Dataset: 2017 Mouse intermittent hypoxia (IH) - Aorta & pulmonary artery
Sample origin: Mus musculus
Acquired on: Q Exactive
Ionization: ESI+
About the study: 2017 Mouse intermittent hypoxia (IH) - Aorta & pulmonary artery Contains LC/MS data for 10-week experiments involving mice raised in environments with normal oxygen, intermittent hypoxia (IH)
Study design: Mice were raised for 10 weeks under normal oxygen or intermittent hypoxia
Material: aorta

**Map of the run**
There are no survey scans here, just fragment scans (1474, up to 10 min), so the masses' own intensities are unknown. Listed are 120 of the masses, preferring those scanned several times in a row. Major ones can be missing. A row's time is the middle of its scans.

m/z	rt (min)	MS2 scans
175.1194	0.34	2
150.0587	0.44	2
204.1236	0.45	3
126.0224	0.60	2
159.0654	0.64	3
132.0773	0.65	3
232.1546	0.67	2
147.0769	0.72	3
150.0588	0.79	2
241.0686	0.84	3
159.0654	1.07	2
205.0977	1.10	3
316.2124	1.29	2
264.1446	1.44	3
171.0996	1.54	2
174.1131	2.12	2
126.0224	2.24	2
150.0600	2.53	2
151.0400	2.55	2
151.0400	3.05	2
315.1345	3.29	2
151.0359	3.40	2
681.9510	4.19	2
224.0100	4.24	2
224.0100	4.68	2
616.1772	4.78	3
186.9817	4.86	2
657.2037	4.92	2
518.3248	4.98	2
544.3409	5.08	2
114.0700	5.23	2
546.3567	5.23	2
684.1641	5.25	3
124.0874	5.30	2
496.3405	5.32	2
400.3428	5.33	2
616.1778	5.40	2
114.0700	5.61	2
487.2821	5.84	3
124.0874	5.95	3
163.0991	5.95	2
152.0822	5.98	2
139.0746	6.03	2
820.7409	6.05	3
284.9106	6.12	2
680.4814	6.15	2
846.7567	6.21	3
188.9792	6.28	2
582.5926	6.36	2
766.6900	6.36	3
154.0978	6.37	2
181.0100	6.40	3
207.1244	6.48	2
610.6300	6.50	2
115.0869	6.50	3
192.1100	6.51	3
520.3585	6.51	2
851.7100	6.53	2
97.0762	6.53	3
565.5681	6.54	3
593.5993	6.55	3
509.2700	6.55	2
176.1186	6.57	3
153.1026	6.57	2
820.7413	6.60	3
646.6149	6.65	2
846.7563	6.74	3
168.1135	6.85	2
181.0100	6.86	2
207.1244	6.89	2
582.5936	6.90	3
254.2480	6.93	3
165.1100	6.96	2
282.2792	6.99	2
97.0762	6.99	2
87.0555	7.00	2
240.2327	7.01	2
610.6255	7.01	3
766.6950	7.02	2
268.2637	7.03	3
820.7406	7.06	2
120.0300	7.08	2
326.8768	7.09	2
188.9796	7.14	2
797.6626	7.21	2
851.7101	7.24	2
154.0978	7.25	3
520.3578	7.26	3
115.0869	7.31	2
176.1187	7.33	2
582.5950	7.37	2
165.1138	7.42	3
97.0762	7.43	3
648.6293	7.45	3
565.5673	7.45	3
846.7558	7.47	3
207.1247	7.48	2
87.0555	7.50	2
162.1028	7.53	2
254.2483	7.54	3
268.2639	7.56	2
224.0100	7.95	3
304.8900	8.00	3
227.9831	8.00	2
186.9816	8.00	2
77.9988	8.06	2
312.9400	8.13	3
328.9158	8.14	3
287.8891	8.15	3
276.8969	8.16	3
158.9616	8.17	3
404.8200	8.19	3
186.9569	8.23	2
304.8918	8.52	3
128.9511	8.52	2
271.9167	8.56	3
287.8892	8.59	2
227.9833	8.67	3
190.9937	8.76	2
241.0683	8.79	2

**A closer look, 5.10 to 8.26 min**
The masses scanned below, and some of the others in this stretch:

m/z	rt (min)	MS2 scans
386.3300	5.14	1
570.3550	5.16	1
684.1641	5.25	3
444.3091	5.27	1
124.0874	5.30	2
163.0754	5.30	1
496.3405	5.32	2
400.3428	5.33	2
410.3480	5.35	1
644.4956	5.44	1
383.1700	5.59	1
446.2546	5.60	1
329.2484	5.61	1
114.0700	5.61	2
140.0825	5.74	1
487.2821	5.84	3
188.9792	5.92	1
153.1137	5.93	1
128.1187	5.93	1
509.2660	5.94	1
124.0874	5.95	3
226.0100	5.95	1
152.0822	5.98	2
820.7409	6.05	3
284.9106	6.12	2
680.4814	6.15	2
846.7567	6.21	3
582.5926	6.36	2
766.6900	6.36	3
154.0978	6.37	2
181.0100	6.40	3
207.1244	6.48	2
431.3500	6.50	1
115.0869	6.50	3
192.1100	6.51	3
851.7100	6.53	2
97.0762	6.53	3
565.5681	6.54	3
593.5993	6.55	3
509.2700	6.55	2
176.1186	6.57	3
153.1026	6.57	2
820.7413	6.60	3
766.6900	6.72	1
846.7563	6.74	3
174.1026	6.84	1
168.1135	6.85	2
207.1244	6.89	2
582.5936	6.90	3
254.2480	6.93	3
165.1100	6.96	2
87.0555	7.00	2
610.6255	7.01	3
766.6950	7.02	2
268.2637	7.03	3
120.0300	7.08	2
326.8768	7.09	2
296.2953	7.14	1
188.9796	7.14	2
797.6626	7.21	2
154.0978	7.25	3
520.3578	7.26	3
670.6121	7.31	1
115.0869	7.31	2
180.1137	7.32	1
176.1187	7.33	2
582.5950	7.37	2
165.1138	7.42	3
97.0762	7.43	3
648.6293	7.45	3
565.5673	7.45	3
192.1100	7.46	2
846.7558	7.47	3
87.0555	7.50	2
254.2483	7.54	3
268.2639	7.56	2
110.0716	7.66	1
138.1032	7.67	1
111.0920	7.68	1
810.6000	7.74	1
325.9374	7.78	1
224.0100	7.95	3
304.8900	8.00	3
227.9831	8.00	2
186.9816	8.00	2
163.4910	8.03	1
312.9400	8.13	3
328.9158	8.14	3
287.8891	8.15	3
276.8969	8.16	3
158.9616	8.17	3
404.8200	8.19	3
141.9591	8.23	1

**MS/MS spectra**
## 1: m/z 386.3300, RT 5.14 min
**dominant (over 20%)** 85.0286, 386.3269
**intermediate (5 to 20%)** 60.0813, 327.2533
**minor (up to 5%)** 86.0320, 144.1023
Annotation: By mass alone: 85.0286 C4H5O2+, 60.0813 C3H10N+.

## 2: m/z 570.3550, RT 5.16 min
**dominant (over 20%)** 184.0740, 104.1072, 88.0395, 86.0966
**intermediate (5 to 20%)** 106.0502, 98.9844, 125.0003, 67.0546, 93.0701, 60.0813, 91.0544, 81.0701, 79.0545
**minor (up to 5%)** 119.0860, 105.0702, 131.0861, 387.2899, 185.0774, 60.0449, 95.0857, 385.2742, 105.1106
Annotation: lysophosphatidylcholine; LPC 22:5; C30H52NO7P; [M+H]+. The chain is known only by its carbons and double bonds.
Peak formulas, by exact mass:
60.0813 C3H10N+
67.0546 C5H7+
79.0545 C6H7+
81.0701 C6H9+
86.0966 C5H12N+
88.0395 C3H6NO2+
91.0544 C7H7+
93.0701 C7H9+
98.9844 H4O4P+
104.1072 C5H14NO+
105.0702 C8H9+
106.0502 C3H8NO3+
119.0860 C9H11+
125.0003 C2H6O4P+
131.0861 C10H11+
184.0740 C5H15NO4P+
387.2899 C25H39O3+ (C5H14NO4P lost)

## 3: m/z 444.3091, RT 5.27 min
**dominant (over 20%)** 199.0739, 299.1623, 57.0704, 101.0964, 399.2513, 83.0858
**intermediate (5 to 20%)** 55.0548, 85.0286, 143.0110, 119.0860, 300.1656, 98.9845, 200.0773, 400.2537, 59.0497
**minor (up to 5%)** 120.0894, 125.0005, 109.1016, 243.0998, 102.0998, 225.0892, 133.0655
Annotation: C20H47NO7P+; most likely C20H43O7P as [M+NH4]+. No structure assigned.
Peak formulas, by exact mass:
55.0548 C4H7+
57.0704 C4H9+
59.0497 C3H7O+
83.0858 C6H11+
85.0286 C4H5O2+
98.9845 H4O4P+
101.0964 C6H13O+
119.0860 C9H11+
143.0110 C2H8O5P+
199.0739 C6H16O5P+
299.1623 C12H28O6P+ (C8H19NO lost)
399.2513 C18H40O7P+ (C2H7N lost)

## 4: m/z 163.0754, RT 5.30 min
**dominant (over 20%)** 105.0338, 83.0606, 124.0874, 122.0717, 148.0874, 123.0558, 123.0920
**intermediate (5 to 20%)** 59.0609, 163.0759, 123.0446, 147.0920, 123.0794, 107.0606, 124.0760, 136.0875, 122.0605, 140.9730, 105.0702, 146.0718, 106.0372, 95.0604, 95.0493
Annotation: C10H11O2+; most likely C10H10O2 as [M+H]+. No structure assigned.

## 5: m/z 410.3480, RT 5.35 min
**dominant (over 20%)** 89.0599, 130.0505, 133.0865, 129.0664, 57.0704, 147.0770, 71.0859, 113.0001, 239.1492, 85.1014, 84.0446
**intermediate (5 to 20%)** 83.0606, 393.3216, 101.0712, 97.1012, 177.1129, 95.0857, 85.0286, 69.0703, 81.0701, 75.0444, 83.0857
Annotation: Neutral losses: NH3 to 393.3216. By mass alone: 147.0770 C5H11N2O3+, 133.0865 C6H13O3+, 130.0505 C5H8NO3+, 129.0664 C5H9N2O2+, 101.0712 C4H9N2O+, 97.1012 C7H13+, 95.0857 C7H11+, 89.0599 C4H9O2+, 85.1014 C6H13+, 85.0286 C4H5O2+, 84.0446 C4H6NO+, 83.0857 C6H11+, 83.0606 C4H7N2+, 81.0701 C6H9+, 75.0444 C3H7O2+, 71.0859 C5H11+, 69.0703 C5H9+, 57.0704 C4H9+.

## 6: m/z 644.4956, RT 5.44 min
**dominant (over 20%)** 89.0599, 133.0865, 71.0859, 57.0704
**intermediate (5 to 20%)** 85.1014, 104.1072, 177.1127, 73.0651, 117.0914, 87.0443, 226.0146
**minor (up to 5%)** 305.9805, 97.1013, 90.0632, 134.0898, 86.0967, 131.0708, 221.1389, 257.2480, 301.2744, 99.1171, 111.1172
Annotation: Tentatively CCCCCCCCCCCCOCCOCCOCCOCCOCCOCCOCCOCCOCCOCCO or a related isomer (C32H66O11, [M+NH4]+).
Peak formulas, by exact mass:
57.0704 C4H9+
71.0859 C5H11+
73.0651 C4H9O+
85.1014 C6H13+
87.0443 C4H7O2+
89.0599 C4H9O2+
97.1013 C7H13+
117.0914 C6H13O2+
133.0865 C6H13O3+
177.1127 C8H17O4+

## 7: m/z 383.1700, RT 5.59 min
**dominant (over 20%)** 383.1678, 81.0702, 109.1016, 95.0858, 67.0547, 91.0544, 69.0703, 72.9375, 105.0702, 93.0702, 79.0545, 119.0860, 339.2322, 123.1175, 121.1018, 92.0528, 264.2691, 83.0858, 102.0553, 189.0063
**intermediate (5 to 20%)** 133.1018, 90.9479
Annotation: By mass alone: 133.1018 C10H13+, 123.1175 C9H15+, 121.1018 C9H13+, 119.0860 C9H11+, 109.1016 C8H13+, 105.0702 C8H9+, 102.0553 C4H8NO2+, 95.0858 C7H11+, 93.0702 C7H9+, 91.0544 C7H7+, 83.0858 C6H11+, 81.0702 C6H9+, 79.0545 C6H7+, 69.0703 C5H9+, 67.0547 C5H7+.

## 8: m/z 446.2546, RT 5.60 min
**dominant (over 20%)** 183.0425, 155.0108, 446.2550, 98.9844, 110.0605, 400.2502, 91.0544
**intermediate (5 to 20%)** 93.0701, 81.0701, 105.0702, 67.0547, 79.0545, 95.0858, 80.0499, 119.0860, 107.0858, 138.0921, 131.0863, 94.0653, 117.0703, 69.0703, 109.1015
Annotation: Neutral losses: CH2O2 to 400.2502. By mass alone: 138.0921 C8H12NO+, 131.0863 C10H11+, 119.0860 C9H11+, 117.0703 C9H9+, 110.0605 C6H8NO+, 109.1015 C8H13+, 107.0858 C8H11+, 105.0702 C8H9+, 95.0858 C7H11+, 94.0653 C6H8N+, 93.0701 C7H9+, 91.0544 C7H7+, 81.0701 C6H9+, 80.0499 C5H6N+, 79.0545 C6H7+, 69.0703 C5H9+, 67.0547 C5H7+.

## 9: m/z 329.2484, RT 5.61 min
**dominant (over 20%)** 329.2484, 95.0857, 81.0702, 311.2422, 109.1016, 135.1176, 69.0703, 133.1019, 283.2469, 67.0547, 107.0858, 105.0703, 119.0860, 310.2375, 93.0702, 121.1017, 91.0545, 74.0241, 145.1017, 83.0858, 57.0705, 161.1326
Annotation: By mass alone: 161.1326 C12H17+, 145.1017 C11H13+, 135.1176 C10H15+, 133.1019 C10H13+, 121.1017 C9H13+, 119.0860 C9H11+, 109.1016 C8H13+, 107.0858 C8H11+, 105.0703 C8H9+, 95.0857 C7H11+, 93.0702 C7H9+, 91.0545 C7H7+, 83.0858 C6H11+, 81.0702 C6H9+, 74.0241 C2H4NO2+, 69.0703 C5H9+, 67.0547 C5H7+, 57.0705 C4H9+.

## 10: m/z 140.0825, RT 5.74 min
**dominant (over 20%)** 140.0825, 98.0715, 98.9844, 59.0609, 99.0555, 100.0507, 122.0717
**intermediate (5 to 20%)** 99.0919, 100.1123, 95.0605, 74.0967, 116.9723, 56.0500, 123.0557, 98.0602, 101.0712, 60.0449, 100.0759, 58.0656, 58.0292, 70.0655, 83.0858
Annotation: Ion formula probably C6H10N3O+. This scan alone may not settle the call.
Peak formulas, by exact mass:
56.0500 C3H6N+ (C3H4N2O lost)
58.0292 C2H4NO+ (C4H6N2 lost)
58.0656 C3H8N+ (C3H2N2O lost)
59.0609 C2H7N2+ (C4H3NO lost)
60.0449 C2H6NO+ (C4H4N2 lost)
70.0655 C4H8N+ (C2H2N2O lost)
95.0605 C5H7N2+ (CH3NO lost)
98.0602 C5H8NO+ (CH2N2 lost)
98.0715 C4H8N3+ (C2H2O lost)
99.0555 C4H7N2O+ (C2H3N lost)
100.0507 C3H6N3O+ (C3H4 lost)
100.0759 C5H10NO+ (CN2 lost)
101.0712 C4H9N2O+ (C2HN lost)
122.0717 C6H8N3+ (H2O lost)
123.0557 C6H7N2O+ (NH3 lost)
140.0825 C6H10N3O+ (precursor)

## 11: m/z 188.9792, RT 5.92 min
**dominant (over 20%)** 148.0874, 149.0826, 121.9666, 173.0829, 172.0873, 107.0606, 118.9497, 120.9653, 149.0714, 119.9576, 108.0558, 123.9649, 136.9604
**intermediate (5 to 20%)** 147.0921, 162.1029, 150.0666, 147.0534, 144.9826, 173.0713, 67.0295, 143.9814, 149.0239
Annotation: No confident match or formula.

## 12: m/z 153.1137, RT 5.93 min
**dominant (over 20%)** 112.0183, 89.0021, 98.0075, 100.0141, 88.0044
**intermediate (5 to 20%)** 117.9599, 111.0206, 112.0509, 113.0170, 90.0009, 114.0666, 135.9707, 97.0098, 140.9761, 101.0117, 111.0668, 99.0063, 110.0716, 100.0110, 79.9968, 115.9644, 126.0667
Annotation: Ion formula probably C7H13N4+. This ion alone may not settle the call. Some main peaks are unassigned, so the spectrum may be mixed.

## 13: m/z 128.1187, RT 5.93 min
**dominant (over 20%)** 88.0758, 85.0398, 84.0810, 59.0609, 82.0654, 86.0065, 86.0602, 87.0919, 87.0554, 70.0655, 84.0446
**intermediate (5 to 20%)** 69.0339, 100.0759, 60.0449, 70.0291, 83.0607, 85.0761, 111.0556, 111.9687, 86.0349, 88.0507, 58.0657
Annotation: Ion formula probably C6H14N3+. This spectrum alone may not be enough to confirm it. Some main peaks are unassigned, so the spectrum may be mixed.

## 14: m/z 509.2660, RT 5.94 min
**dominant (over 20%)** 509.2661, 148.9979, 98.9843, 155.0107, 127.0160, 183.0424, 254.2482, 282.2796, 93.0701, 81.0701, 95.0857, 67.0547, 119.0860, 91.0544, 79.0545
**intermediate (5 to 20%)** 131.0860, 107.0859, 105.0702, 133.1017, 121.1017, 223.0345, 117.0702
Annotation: C25H43NaO7P+; most likely C25H43O7P as [M+Na]+. No structure assigned. This ion alone may not settle the call.
Peak formulas, by exact mass:
67.0547 C5H7+
79.0545 C6H7+
81.0701 C6H9+
91.0544 C7H7+
93.0701 C7H9+
95.0857 C7H11+
105.0702 C8H9+
107.0859 C8H11+
117.0702 C9H9+
119.0860 C9H11+
121.1017 C9H13+
131.0860 C10H11+
133.1017 C10H13+
148.9979 C2H7NaO4P+
223.0345 C5H13NaO6P+
509.2661 C25H43NaO7P+ (precursor)

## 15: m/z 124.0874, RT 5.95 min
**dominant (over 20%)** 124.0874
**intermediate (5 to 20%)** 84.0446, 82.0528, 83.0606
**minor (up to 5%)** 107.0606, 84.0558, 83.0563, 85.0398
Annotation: Composition C6H10N3+; not identified further.
Peak formulas, by exact mass:
83.0606 C4H7N2+ (C2H3N lost)
84.0558 C3H6N3+ (C3H4 lost)
107.0606 C6H7N2+ (NH3 lost)
124.0874 C6H10N3+ (precursor)

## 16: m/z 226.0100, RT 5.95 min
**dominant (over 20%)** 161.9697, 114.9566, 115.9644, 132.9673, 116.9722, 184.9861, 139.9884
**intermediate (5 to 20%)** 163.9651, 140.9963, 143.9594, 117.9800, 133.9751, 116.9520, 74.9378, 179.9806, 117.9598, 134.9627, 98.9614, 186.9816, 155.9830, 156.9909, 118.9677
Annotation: Reads as inorganic or metal-containing ion.

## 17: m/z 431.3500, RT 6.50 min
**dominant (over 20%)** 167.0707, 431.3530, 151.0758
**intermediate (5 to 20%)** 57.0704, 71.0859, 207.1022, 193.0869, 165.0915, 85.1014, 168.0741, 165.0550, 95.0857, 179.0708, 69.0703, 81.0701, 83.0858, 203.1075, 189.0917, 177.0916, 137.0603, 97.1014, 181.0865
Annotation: C28H47O3+; most likely C28H46O3 as [M+H]+. No structure assigned.
Peak formulas, by exact mass:
57.0704 C4H9+
69.0703 C5H9+
71.0859 C5H11+
81.0701 C6H9+
83.0858 C6H11+
85.1014 C6H13+
95.0857 C7H11+
97.1014 C7H13+
137.0603 C8H9O2+
151.0758 C9H11O2+
165.0550 C9H9O3+
165.0915 C10H13O2+
167.0707 C9H11O3+
177.0916 C11H13O2+
179.0708 C10H11O3+
181.0865 C10H13O3+
189.0917 C12H13O2+
193.0869 C11H13O3+
203.1075 C13H15O2+
207.1022 C12H15O3+
431.3530 C28H47O3+ (precursor)
Structure candidates for C28H46O3 [M+H]+, most likely first:
CC(=CCC1=C(O)C(C)=C(C)C(=O)C1=O)CCCC(C)CCCC(C)CCCC(C)C (25%)
CC1=C(C)C2=C(CCC(C)(CCCC(C)CCCC(C)CCCC(C)C)O2)C(=O)C1=O (19%)
2-hexadecyl-2,7,8-trimethyl-3,4-dihydrochromene-5,6-dione, CCCCCCCCCCCCCCCCC1(C)CCC2=C(O1)C(C)=C(C)C(=O)C2=O (3%)
not listed (53%)

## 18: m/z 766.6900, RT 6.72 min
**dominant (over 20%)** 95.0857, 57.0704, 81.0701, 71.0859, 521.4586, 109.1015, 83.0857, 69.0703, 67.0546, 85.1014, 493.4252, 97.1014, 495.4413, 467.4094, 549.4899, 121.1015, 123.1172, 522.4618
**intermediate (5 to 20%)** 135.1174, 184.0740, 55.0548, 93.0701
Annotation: [M+NH4]+ of TG 44:1, C47H88O6 (rule-based lipid annotation).
Peak formulas, by exact mass:
55.0548 C4H7+
57.0704 C4H9+
67.0546 C5H7+
69.0703 C5H9+
71.0859 C5H11+
81.0701 C6H9+
83.0857 C6H11+
85.1014 C6H13+
93.0701 C7H9+
95.0857 C7H11+
97.1014 C7H13+
109.1015 C8H13+
121.1015 C9H13+
123.1172 C9H15+
135.1174 C10H15+
467.4094 C29H55O4+
493.4252 C31H57O4+
495.4413 C31H59O4+
521.4586 C33H61O4+
549.4899 C35H65O4+

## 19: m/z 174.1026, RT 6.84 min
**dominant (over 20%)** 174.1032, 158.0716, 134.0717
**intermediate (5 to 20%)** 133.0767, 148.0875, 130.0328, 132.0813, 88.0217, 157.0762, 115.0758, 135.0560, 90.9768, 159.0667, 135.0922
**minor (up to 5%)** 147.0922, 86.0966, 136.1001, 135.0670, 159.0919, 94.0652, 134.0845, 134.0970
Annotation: Ion formula probably C10H12N3+. This ion alone may not settle the call.
Peak formulas, by exact mass:
94.0652 C6H8N+ (C4H4N2 lost)
132.0813 C9H10N+ (CH2N2 lost)
133.0767 C8H9N2+ (C2H3N lost)
134.0717 C7H8N3+ (C3H4 lost)
134.0845 C8H10N2+•
134.0970 C9H12N+ (CN2 lost)
135.0922 C8H11N2+ (C2HN lost)
147.0922 C9H11N2+ (HCN lost)
148.0875 C8H10N3+ (C2H2 lost)
157.0762 C10H9N2+ (NH3 lost)
158.0716 C9H8N3+ (CH4 lost)
174.1032 C10H12N3+ (precursor)

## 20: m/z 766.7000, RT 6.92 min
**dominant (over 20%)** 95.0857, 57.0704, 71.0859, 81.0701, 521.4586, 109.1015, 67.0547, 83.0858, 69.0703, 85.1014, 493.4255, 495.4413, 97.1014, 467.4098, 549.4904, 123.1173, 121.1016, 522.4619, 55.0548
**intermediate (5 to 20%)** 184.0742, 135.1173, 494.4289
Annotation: By mass alone: 135.1173 C10H15+, 123.1173 C9H15+, 121.1016 C9H13+, 109.1015 C8H13+, 97.1014 C7H13+, 95.0857 C7H11+, 85.1014 C6H13+, 83.0858 C6H11+, 81.0701 C6H9+, 71.0859 C5H11+, 69.0703 C5H9+, 67.0547 C5H7+, 57.0704 C4H9+, 55.0548 C4H7+.

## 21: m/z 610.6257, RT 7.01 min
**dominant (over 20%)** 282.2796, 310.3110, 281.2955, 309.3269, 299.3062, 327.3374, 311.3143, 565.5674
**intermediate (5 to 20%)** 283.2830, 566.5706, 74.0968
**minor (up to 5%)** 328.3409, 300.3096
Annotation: Composition C38H80N3O2+; not identified further. This ion alone may not settle the call.
Peak formulas, by exact mass:
74.0968 C4H12N+
281.2955 C18H37N2+
282.2796 C18H36NO+
299.3062 C18H39N2O+
309.3269 C20H41N2+
310.3110 C20H40NO+
327.3374 C20H43N2O+
565.5674 C36H73N2O2+ (C2H7N lost)

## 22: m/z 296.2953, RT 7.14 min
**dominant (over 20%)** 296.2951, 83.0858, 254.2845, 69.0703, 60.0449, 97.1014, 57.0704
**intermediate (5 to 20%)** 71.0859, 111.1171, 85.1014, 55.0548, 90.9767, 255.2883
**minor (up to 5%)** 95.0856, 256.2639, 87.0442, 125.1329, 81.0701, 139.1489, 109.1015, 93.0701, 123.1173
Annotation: Composition C19H38NO+; not identified further.
Peak formulas, by exact mass:
55.0548 C4H7+
57.0704 C4H9+
60.0449 C2H6NO+
69.0703 C5H9+
71.0859 C5H11+
81.0701 C6H9+
83.0858 C6H11+
85.1014 C6H13+
93.0701 C7H9+
95.0856 C7H11+
97.1014 C7H13+ (C12H25NO lost)
109.1015 C8H13+ (C11H25NO lost)
111.1171 C8H15+ (C11H23NO lost)
123.1173 C9H15+ (C10H23NO lost)
125.1329 C9H17+ (C10H21NO lost)
139.1489 C10H19+ (C9H19NO lost)
254.2845 C17H36N+ (C2H2O lost)
256.2639 C16H34NO+ (C3H4 lost)
296.2951 C19H38NO+ (precursor)

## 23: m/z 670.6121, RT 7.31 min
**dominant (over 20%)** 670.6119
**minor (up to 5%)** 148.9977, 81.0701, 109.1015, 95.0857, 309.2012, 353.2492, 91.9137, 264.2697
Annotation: Composition C42H81NNaO3+; not identified further. This ion alone may not settle the call.
Peak formulas, by exact mass:
81.0701 C6H9+
95.0857 C7H11+
109.1015 C8H13+
264.2697 C18H34N+
670.6119 C42H81NNaO3+ (precursor)

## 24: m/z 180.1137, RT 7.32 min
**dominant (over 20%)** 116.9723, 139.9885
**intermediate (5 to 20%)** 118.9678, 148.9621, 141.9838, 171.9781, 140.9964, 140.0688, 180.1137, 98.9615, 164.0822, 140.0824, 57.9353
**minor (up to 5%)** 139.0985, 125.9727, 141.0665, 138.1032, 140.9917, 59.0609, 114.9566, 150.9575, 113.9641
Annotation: Ion formula probably C9H14N3O+. This ion alone may not settle the call. Some main peaks are unassigned, so the spectrum may be mixed.

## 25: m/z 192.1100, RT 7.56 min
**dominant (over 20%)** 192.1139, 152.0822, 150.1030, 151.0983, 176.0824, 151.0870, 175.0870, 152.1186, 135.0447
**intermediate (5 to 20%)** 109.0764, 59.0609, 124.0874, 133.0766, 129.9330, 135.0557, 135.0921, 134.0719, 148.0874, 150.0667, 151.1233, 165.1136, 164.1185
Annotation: By mass alone: 152.1186 C8H14N3+, 124.0874 C6H10N3+, 109.0764 C6H9N2+, 59.0609 C2H7N2+.

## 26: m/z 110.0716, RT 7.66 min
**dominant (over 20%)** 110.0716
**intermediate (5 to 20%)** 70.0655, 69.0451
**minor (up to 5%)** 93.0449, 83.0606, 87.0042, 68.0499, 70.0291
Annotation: Composition C5H8N3+; not identified further.
Peak formulas, by exact mass:
68.0499 C4H6N+ (CH2N2 lost)
69.0451 C3H5N2+ (C2H3N lost)
70.0655 C4H8N+ (CN2 lost)
83.0606 C4H7N2+ (HCN lost)
93.0449 C5H5N2+ (NH3 lost)
110.0716 C5H8N3+ (precursor)

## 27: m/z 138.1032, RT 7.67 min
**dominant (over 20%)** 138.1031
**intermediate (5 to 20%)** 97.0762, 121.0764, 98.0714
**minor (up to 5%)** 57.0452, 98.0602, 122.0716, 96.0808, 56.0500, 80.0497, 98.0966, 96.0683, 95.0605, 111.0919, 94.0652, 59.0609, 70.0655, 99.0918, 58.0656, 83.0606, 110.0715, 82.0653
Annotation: Composition C7H12N3+; not identified further.
Peak formulas, by exact mass:
56.0500 C3H6N+ (C4H6N2 lost)
57.0452 C2H5N2+ (C5H7N lost)
58.0656 C3H8N+ (C4H4N2 lost)
59.0609 C2H7N2+ (C5H5N lost)
70.0655 C4H8N+ (C3H4N2 lost)
80.0497 C5H6N+ (C2H6N2 lost)
82.0653 C5H8N+ (C2H4N2 lost)
83.0606 C4H7N2+ (C3H5N lost)
94.0652 C6H8N+ (CH4N2 lost)
95.0605 C5H7N2+ (C2H5N lost)
96.0808 C6H10N+ (CH2N2 lost)
97.0762 C5H9N2+ (C2H3N lost)
98.0714 C4H8N3+ (C3H4 lost)
98.0966 C6H12N+ (CN2 lost)
99.0918 C5H11N2+ (C2HN lost)
110.0715 C5H8N3+ (C2H4 lost)
111.0919 C6H11N2+ (HCN lost)
121.0764 C7H9N2+ (NH3 lost)
122.0716 C6H8N3+ (CH4 lost)
138.1031 C7H12N3+ (precursor)

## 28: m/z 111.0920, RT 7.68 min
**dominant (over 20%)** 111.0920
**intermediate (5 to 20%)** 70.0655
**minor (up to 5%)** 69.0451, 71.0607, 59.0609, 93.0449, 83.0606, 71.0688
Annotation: Composition C6H11N2+; not identified further.
Peak formulas, by exact mass:
59.0609 C2H7N2+ (C4H4 lost)
69.0451 C3H5N2+ (C3H6 lost)
70.0655 C4H8N+ (C2H3N lost)
71.0607 C3H7N2+ (C3H4 lost)
83.0606 C4H7N2+ (C2H4 lost)
111.0920 C6H11N2+ (precursor)

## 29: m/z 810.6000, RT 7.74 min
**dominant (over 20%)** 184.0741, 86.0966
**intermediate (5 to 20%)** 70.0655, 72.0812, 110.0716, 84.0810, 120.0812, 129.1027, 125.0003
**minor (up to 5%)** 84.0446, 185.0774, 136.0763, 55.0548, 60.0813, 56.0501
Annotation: phosphatidylcholine; PC 38:4; C46H84NO8P; [M+H]+.
Peak formulas, by exact mass:
70.0655 C4H8N+
72.0812 C4H10N+
84.0446 C4H6NO+
84.0810 C5H10N+
86.0966 C5H12N+
120.0812 C8H10N+
125.0003 C2H6O4P+
184.0741 C5H15NO4P+

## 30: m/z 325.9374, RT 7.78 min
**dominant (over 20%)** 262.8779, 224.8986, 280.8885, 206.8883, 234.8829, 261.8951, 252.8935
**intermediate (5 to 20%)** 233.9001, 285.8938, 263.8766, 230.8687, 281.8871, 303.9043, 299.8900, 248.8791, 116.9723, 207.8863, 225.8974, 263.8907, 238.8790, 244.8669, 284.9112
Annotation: Reads as inorganic or metal-containing ion.

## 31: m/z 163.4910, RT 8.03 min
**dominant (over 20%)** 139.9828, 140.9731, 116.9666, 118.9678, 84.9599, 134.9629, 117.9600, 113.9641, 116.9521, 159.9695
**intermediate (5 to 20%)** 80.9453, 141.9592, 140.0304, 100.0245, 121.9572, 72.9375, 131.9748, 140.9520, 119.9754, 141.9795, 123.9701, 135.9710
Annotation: Not annotated.

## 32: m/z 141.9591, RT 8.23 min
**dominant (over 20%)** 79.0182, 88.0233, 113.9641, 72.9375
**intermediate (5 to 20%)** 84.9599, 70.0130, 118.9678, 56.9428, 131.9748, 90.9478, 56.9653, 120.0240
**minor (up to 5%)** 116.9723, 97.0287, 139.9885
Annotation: Reads as inorganic or metal-containing ion.

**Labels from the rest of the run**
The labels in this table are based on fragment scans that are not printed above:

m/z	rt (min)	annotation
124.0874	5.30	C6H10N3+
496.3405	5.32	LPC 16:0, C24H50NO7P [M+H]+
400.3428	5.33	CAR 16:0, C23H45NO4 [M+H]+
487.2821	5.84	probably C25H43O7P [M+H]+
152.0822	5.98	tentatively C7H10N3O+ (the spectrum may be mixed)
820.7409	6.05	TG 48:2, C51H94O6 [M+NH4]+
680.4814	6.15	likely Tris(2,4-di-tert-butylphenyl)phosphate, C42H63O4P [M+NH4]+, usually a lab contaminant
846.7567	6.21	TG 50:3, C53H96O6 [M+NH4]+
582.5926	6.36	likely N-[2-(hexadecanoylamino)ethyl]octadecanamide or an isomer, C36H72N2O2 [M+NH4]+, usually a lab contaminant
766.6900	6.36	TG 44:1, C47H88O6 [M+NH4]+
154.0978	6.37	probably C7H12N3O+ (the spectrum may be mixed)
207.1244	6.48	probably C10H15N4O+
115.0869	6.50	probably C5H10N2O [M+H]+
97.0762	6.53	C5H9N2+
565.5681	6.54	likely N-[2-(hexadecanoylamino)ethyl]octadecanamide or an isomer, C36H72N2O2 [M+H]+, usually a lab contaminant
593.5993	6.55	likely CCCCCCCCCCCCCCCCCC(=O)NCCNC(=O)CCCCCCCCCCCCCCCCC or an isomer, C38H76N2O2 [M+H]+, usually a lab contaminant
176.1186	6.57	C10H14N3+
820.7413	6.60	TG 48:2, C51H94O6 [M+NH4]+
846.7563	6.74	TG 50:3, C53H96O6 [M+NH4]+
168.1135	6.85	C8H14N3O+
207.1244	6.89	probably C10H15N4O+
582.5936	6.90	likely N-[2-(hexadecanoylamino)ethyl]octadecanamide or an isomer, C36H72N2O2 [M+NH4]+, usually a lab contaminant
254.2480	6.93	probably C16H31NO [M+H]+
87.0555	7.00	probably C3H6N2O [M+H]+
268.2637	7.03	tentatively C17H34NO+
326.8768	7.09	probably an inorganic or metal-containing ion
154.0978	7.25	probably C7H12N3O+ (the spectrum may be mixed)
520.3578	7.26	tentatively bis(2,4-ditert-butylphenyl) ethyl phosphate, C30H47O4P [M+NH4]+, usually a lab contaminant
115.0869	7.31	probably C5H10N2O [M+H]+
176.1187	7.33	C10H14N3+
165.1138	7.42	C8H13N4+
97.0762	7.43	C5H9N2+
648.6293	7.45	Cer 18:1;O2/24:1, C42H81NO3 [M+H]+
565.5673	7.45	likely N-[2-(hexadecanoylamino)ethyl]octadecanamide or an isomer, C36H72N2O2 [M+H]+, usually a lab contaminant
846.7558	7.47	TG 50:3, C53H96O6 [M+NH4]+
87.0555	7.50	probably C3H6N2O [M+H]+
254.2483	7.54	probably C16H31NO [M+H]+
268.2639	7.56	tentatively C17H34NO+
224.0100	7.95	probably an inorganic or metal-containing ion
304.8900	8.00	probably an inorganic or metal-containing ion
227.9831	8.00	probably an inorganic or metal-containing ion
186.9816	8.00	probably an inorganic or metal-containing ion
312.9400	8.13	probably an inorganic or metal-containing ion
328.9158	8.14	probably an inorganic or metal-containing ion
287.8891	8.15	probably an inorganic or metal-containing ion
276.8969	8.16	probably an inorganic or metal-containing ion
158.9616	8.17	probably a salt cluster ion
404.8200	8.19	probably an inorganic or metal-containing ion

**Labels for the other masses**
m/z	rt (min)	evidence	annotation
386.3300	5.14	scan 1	unknown
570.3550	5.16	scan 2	LPC 22:5, C30H52NO7P [M+H]+
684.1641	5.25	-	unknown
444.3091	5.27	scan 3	probably C20H43O7P [M+NH4]+
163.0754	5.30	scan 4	probably C10H10O2 [M+H]+
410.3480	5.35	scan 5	unknown
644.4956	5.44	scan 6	tentatively CCCCCCCCCCCCOCCOCCOCCOCCOCCOCCOCCOCCOCCOCCO or an isomer, C32H66O11 [M+NH4]+, usually a lab contaminant
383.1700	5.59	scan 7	unknown
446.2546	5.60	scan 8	unknown
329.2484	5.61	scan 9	unknown
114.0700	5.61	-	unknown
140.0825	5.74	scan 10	tentatively C6H10N3O+
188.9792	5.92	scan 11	unknown
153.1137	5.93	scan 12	tentatively C7H13N4+ (the spectrum may be mixed)
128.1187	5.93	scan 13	tentatively C6H14N3+ (the spectrum may be mixed)
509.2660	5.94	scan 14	probably C25H43O7P [M+Na]+
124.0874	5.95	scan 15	C6H10N3+
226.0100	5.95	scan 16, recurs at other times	probably an inorganic or metal-containing ion (perhaps background, or a peak's tail)
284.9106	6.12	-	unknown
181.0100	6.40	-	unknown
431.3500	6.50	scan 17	probably C28H46O3 [M+H]+
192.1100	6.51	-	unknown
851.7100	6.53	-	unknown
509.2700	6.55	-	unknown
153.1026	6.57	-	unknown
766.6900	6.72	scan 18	TG 44:1, C47H88O6 [M+NH4]+
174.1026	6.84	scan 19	tentatively C10H12N3+
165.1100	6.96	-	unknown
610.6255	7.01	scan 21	probably C38H80N3O2+
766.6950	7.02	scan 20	unknown
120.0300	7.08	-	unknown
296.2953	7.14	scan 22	C19H38NO+
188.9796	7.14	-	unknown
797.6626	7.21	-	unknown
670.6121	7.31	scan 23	probably C42H81NNaO3+
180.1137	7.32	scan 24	tentatively C9H14N3O+ (the spectrum may be mixed)
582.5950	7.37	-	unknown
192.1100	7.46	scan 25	unknown
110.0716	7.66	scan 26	C5H8N3+
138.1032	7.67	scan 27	C7H12N3+
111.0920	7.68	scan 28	C6H11N2+
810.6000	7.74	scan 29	PC 38:4, C46H84NO8P [M+H]+
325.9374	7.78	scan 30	probably an inorganic or metal-containing ion
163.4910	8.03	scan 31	unknown
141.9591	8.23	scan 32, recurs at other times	probably an inorganic or metal-containing ion (perhaps background, or a peak's tail)